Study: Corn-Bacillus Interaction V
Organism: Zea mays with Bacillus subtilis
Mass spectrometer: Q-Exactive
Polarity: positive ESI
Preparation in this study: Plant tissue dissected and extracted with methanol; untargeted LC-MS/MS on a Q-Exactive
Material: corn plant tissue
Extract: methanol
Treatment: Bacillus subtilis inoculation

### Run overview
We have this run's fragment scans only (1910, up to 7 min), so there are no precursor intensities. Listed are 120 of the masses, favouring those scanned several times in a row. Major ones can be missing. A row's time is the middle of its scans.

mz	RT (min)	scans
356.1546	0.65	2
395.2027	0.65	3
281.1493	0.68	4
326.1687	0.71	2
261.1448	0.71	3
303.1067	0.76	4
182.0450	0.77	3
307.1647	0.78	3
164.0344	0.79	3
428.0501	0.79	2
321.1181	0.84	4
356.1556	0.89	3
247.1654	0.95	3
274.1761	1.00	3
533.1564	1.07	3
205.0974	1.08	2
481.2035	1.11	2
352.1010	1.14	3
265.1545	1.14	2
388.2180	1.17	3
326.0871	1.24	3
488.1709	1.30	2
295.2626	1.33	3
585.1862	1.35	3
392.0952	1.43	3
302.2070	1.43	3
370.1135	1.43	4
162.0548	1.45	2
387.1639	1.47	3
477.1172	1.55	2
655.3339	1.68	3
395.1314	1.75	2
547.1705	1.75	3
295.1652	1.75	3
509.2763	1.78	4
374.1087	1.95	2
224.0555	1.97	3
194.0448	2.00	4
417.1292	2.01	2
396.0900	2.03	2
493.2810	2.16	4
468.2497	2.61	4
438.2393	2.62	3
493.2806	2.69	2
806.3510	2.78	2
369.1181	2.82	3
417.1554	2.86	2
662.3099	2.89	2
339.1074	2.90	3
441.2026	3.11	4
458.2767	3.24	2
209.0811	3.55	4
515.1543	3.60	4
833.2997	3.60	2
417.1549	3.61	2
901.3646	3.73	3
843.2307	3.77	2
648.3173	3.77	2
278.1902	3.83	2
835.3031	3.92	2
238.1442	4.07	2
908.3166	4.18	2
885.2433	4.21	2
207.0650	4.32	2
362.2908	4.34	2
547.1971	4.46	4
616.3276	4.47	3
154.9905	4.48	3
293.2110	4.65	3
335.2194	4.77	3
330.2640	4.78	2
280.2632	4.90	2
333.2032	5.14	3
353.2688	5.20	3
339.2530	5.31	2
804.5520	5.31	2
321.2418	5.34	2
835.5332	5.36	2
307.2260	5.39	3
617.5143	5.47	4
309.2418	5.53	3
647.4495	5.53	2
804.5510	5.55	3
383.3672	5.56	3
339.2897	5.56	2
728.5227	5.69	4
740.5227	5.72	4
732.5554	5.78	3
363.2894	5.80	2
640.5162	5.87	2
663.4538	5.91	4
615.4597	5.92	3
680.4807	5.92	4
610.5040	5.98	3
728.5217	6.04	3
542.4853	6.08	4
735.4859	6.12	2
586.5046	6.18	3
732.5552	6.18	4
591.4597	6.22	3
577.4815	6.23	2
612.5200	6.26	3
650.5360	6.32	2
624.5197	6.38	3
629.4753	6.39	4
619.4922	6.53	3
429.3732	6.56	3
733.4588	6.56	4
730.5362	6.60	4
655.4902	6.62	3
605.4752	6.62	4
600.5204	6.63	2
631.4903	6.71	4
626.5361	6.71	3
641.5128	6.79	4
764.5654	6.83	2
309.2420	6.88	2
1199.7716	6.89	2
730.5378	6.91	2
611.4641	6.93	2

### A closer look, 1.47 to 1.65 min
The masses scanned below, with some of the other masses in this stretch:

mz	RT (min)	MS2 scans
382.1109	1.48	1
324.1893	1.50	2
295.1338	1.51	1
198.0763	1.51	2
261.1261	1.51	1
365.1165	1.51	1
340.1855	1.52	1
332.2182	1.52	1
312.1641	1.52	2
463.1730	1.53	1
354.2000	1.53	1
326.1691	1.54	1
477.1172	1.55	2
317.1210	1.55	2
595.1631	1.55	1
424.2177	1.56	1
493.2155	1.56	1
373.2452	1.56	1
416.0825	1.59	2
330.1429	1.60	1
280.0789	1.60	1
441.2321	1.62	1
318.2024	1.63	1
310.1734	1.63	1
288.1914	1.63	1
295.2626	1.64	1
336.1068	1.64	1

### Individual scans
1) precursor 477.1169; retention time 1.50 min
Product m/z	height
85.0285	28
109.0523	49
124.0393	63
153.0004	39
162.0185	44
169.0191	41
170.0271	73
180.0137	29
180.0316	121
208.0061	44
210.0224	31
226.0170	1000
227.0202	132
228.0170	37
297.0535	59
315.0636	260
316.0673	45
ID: Ion C18H25N2O11S+, likely [M+H]+ of C18H24N2O11S; structure open.
Peak formulas, by exact mass: 124.0393 = C6H6NO2+; 170.0271 = C7H8NO2S+; 208.0061 = C9H6NO3S+; 226.0170 = C9H8NO4S+; 297.0535 = C12H13N2O5S+; 315.0636 = C12H15N2O6S+

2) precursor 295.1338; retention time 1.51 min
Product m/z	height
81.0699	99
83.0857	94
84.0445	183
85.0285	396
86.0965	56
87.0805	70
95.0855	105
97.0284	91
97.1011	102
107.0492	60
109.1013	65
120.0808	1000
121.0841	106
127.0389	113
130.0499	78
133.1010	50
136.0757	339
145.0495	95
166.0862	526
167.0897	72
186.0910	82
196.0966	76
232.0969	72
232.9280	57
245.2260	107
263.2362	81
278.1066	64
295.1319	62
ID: Fragments with one fitting formula: 130.0499 C5H8NO3+, 120.0808 C8H10N+, 109.1013 C8H13+, 97.1011 C7H13+, 95.0855 C7H11+, 86.0965 C5H12N+, 85.0285 C4H5O2+, 84.0445 C4H6NO+, 83.0857 C6H11+, 81.0699 C6H9+. Often a marker: 120.0808 (phenylalanine immonium), 84.0445 (glutamate or glutamine fragment); isomers are possible.

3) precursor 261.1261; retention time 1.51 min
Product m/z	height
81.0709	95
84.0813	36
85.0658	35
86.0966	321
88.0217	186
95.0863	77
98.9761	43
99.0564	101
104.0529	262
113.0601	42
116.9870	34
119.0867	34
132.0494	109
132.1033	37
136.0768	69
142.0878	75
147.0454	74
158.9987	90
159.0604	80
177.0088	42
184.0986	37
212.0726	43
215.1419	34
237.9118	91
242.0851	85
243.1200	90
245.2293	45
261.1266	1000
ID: Tentative composition C11H21N2O3S+.
Peak formulas, by exact mass: 81.0709 = C6H9+; 84.0813 = C5H10N+; 85.0658 = C5H9O+; 86.0966 = C5H12N+; 88.0217 = C3H6NS+; 95.0863 = C7H11+; 99.0564 = C4H7N2O+; 104.0529 = C4H10NS+; 113.0601 = C6H9O2+; 119.0867 = C9H11+; 136.0768 = C8H10NO+; 158.9987 = C5H5NO3S+•; 212.0726 = C10H14NO2S+; 261.1266 = C11H21N2O3S+ precursor

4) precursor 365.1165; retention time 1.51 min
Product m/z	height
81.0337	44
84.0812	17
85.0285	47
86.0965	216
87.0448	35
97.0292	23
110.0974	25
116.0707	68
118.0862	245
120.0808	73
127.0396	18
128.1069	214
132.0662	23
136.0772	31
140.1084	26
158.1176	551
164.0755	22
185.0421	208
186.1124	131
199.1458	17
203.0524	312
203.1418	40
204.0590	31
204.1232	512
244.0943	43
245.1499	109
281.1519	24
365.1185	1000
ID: Fragments with one fitting formula: 120.0808 C8H10N+, 118.0862 C5H12NO2+, 116.0707 C5H10NO2+, 87.0448 C4H7O2+, 86.0965 C5H12N+, 85.0285 C4H5O2+. Often a marker: 86.0965 (leucine or isoleucine immonium); isomers are possible. Tentative formulas, best first: C17H21N2O5S+, score 0.47.

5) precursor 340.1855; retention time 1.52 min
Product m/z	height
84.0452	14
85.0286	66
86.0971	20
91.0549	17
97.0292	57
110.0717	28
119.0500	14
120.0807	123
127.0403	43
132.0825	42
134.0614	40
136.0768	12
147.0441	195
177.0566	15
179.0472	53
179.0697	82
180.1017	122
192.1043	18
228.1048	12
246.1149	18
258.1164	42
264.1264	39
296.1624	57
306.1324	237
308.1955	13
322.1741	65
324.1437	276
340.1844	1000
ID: Tentative composition C14H27N3NaO5+. This ion alone may not settle the call.
Peak formulas, by exact mass: 84.0452 = C4H6NO+; 85.0286 = C4H5O2+; 86.0971 = C5H12N+; 91.0549 = C7H7+; 97.0292 = C5H5O2+; 110.0717 = C5H8N3+; 119.0500 = C8H7O+; 120.0807 = C8H10N+; 136.0768 = C8H10NO+; 147.0441 = C9H7O2+; 179.0697 = C10H11O3+; 180.1017 = C10H14NO2+; 322.1741 = C14H25N3NaO4+ (loss of H2O); 340.1844 = C14H27N3NaO5+ precursor

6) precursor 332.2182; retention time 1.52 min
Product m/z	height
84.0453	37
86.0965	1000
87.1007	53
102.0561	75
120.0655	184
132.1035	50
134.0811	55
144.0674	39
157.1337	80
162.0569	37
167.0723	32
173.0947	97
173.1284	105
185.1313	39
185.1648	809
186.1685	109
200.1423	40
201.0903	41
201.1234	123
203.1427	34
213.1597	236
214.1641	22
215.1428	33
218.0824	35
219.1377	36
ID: Ion C15H30N3O5+, likely [M+H]+ of C15H29N3O5; structure open.
Ranked candidates for C15H29N3O5 [M+H]+: Leu-Val-Thr, CC(C)CC(N)C(=O)NC(C(=O)NC(C(=O)O)C(C)O)C(C)C: 0.07; Val-Leu-Thr, CC(C)CC(NC(=O)C(N)C(C)C)C(=O)NC(C(=O)O)C(C)O: 0.05; Ile-Val-Thr, CCC(C)C(N)C(=O)NC(C(=O)NC(C(=O)O)C(C)O)C(C)C: 0.04; other: 0.84
Peak formulas, by exact mass: 86.0965 = C5H12N+; 102.0561 = C4H8NO2+; 120.0655 = C4H10NO3+; 134.0811 = C5H12NO3+; 157.1337 = C8H17N2O+; 173.1284 = C8H17N2O2+; 185.1648 = C10H21N2O+; 201.1234 = C9H17N2O3+; 213.1597 = C11H21N2O2+

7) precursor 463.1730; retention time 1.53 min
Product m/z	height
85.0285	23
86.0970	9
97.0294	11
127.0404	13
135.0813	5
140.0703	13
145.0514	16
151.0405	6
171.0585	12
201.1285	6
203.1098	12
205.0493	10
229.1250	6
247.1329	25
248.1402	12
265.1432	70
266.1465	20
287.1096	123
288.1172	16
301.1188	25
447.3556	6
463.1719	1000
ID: Neutral losses: C6H10O5 to 301.1188. Fragments with one fitting formula: 97.0294 C5H5O2+, 86.0970 C5H12N+, 85.0285 C4H5O2+.

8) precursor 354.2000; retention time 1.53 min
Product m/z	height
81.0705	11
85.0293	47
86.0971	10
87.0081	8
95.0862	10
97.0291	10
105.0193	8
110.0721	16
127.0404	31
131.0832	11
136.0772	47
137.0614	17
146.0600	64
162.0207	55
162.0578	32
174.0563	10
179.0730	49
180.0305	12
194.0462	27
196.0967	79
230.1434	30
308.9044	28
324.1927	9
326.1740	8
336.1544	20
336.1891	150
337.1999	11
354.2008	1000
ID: Comes out with scan 6, and together they fit one molecule, C15H29N3O5, as [M+H]+ there and [M+Na]+ here. That would make the ion C15H29N3NaO5+.
Peak formulas, by exact mass: 81.0705 = C6H9+; 85.0293 = C4H5O2+; 86.0971 = C5H12N+; 87.0081 = C3H3O3+; 95.0862 = C7H11+; 97.0291 = C5H5O2+; 105.0193 = C3H5O4+; 110.0721 = C5H8N3+; 146.0600 = C9H8NO+; 179.0730 = C13H9N+•; 180.0305 = C8H6NO4+; 194.0462 = C9H8NO4+; 196.0967 = C10H14NO3+; 336.1891 = C15H27N3NaO4+ (loss of H2O); 354.2008 = C15H29N3NaO5+ precursor

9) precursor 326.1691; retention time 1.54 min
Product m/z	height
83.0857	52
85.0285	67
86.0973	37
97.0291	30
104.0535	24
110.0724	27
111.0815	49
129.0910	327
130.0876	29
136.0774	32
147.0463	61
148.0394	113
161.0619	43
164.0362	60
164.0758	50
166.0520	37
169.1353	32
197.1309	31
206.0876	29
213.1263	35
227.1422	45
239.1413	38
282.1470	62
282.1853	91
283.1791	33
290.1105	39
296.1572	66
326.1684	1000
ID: Fragments with one fitting formula: 111.0815 C7H11O+, 97.0291 C5H5O2+, 86.0973 C5H12N+, 85.0285 C4H5O2+, 83.0857 C6H11+.

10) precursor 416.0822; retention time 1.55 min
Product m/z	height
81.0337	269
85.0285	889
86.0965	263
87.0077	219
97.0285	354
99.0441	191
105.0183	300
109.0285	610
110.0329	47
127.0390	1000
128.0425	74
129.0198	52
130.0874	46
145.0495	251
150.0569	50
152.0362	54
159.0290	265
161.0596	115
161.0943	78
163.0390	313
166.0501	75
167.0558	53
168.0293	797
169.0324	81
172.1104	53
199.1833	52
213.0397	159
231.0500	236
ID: Ion C16H18NO12+, likely [M+H]+ of C16H17NO12; structure open.
Peak formulas, by exact mass: 81.0337 = C5H5O+; 85.0285 = C4H5O2+; 86.0965 = C5H12N+; 87.0077 = C3H3O3+; 97.0285 = C5H5O2+; 99.0441 = C5H7O2+; 105.0183 = C3H5O4+; 109.0285 = C6H5O2+; 127.0390 = C6H7O3+; 130.0874 = C6H12NO2+; 145.0495 = C6H9O4+; 159.0290 = C6H7O5+; 161.0596 = C10H9O2+; 163.0390 = C9H7O3+; 166.0501 = C8H8NO3+; 167.0558 = C5H11O6+; 168.0293 = C7H6NO4+; 213.0397 = C9H9O6+; 231.0500 = C9H11O7+

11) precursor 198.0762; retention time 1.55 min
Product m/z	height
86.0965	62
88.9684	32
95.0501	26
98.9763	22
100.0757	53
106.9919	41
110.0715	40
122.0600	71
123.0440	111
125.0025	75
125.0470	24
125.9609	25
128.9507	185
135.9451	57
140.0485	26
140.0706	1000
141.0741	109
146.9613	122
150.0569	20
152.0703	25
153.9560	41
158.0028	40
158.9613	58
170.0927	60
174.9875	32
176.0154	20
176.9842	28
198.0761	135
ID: Ion C9H12NO4+, likely [M+H]+ of C9H11NO4; structure open. This scan alone may not settle the call.
Peak formulas, by exact mass: 100.0757 = C5H10NO+ (loss of C4H2O3); 122.0600 = C7H8NO+ (loss of C2H4O3); 123.0440 = C7H7O2+ (loss of C2H5NO2); 140.0706 = C7H10NO2+ (loss of C2H2O2); 198.0761 = C9H12NO4+ precursor

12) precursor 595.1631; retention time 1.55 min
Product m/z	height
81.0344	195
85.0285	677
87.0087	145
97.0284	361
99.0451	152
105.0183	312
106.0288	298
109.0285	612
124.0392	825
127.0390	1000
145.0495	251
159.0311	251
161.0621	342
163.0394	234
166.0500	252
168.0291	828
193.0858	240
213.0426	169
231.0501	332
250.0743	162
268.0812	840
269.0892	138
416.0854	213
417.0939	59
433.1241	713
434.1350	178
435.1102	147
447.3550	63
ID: Fragments with one fitting formula: 105.0183 C3H5O4+, 99.0451 C5H7O2+, 87.0087 C3H3O3+, 85.0285 C4H5O2+, 81.0344 C5H5O+.

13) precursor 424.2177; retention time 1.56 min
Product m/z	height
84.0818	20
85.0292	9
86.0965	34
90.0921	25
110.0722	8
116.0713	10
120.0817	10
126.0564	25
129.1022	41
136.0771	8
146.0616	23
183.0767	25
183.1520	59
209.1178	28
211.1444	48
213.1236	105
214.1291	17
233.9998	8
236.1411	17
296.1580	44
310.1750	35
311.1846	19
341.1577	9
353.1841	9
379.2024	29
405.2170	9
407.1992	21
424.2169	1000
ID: Fragments with one fitting formula: 120.0817 C8H10N+, 116.0713 C5H10NO2+, 90.0921 C4H12NO+, 86.0965 C5H12N+, 85.0292 C4H5O2+, 84.0818 C5H10N+. Often a marker: 86.0965 (leucine or isoleucine immonium), 84.0818 (lysine or pipecolate immonium); isomers are possible.

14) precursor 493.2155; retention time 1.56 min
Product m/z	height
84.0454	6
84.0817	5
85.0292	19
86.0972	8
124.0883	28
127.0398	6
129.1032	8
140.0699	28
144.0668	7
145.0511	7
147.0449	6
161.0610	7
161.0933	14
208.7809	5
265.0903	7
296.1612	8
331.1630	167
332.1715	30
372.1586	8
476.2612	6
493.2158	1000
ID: Neutral losses: C6H10O5 to 331.1630. Fragments with one fitting formula: 85.0292 C4H5O2+.

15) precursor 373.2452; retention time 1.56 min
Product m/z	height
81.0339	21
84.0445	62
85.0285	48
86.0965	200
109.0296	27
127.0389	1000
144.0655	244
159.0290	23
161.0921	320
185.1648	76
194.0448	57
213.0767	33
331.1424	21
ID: Ion C17H33N4O5+, likely [M+H]+ of C17H32N4O5; structure open.
Peak formulas, by exact mass: 84.0445 = C4H6NO+; 85.0285 = C4H5O2+; 86.0965 = C5H12N+; 127.0389 = C6H7O3+; 144.0655 = C6H10NO3+; 161.0921 = C6H13N2O3+; 185.1648 = C10H21N2O+; 194.0448 = C9H8NO4+

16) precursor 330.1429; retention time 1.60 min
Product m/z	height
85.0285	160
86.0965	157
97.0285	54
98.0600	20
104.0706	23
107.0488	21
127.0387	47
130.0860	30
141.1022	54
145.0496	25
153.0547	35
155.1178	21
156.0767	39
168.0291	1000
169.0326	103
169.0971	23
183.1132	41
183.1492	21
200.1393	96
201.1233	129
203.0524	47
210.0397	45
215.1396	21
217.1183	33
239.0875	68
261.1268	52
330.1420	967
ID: Tentative composition C15H21N3NaO4+. This ion alone may not settle the call.
Peak formulas, by exact mass: 85.0285 = C4H5O2+; 86.0965 = C5H12N+; 97.0285 = C5H5O2+; 127.0387 = C6H7O3+; 141.1022 = C7H13N2O+; 168.0291 = C7H6NO4+; 200.1393 = C9H18N3O2+; 201.1233 = C9H17N2O3+; 330.1420 = C15H21N3NaO4+ precursor

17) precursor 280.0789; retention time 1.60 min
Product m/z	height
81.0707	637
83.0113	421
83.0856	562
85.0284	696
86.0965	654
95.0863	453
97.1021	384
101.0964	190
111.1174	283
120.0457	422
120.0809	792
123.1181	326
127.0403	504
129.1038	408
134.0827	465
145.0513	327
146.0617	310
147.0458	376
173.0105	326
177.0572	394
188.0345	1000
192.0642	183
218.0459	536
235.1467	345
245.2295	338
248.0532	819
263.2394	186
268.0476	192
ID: Neutral losses: CH4O to 248.0532. Fragments with one fitting formula: 120.0809 C8H10N+, 97.1021 C7H13+, 95.0863 C7H11+, 86.0965 C5H12N+, 85.0284 C4H5O2+, 83.0856 C6H11+, 81.0707 C6H9+. Often a marker: 120.0809 (phenylalanine immonium), 86.0965 (leucine or isoleucine immonium); isomers are possible.

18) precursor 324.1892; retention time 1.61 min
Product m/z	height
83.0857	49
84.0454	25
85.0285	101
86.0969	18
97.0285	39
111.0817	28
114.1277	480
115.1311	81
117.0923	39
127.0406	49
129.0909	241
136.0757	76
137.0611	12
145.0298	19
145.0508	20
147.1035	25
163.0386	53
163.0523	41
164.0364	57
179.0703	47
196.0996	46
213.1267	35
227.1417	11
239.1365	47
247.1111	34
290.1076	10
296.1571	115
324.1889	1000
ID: Tentative composition C14H27N3NaO4+. The call may need more than this one scan.
Peak formulas, by exact mass: 83.0857 = C6H11+; 84.0454 = C4H6NO+; 85.0285 = C4H5O2+; 97.0285 = C5H5O2+; 114.1277 = C7H16N+; 129.0909 = C7H13O2+; 136.0757 = C8H10NO+; 163.0386 = C9H7O3+; 239.1365 = C10H20N2NaO3+ (loss of C4H7NO); 296.1571 = C12H23N3NaO4+ (loss of C2H4); 324.1889 = C14H27N3NaO4+ precursor

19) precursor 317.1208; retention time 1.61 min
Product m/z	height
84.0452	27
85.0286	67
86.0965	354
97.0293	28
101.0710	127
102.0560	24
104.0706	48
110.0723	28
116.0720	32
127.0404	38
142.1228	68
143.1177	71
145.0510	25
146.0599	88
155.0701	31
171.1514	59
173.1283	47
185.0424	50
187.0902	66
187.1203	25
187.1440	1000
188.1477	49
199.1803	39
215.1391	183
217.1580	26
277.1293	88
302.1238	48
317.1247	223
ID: Fragments with one fitting formula: 101.0710 C4H9N2O+, 86.0965 C5H12N+, 85.0286 C4H5O2+. Often a marker: 86.0965 (leucine or isoleucine immonium); isomers are possible.

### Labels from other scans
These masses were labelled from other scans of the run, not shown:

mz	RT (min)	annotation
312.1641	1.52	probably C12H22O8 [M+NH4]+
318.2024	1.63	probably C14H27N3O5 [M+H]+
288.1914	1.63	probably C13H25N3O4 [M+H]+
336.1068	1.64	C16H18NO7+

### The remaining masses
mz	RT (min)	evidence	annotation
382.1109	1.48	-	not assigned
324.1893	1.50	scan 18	tentatively C14H27N3NaO4+
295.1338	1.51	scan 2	not assigned
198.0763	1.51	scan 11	probably C9H11NO4 [M+H]+
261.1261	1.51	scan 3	tentatively C11H21N2O3S+
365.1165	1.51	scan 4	not assigned
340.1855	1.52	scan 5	tentatively C14H27N3NaO5+
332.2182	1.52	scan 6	probably C15H29N3O5 [M+H]+
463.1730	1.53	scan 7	not assigned
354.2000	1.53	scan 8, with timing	probably [M+Na]+ of the molecule that gives 332.2182 (C15H29N3O5)
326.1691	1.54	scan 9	not assigned
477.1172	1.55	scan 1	probably C18H24N2O11S [M+H]+
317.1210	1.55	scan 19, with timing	probably [M+Na]+ of the molecule that gives 312.1641 (C12H22O8)
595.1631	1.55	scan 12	not assigned
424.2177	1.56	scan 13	not assigned
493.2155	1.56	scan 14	not assigned
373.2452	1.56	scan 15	probably C17H32N4O5 [M+H]+
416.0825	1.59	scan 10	probably C16H17NO12 [M+H]+
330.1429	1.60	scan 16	tentatively C15H21N3NaO4+
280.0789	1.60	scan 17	not assigned
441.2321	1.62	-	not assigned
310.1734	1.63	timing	probably [M+Na]+ of the molecule that gives 288.1914 (C13H25N3O4)
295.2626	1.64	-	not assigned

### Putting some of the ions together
- At 1.52 min, 2 masses probably come from one molecule, C15H29N3O5: 332.2182 [M+H]+ and 354.2000 [M+Na]+.
- At 1.52 min, 2 masses probably come from one molecule, C12H22O8: 312.1641 [M+NH4]+ and 317.1210 [M+Na]+.
- At 1.63 min, 2 masses probably come from one molecule, C13H25N3O4: 288.1914 [M+H]+ and 310.1734 [M+Na]+.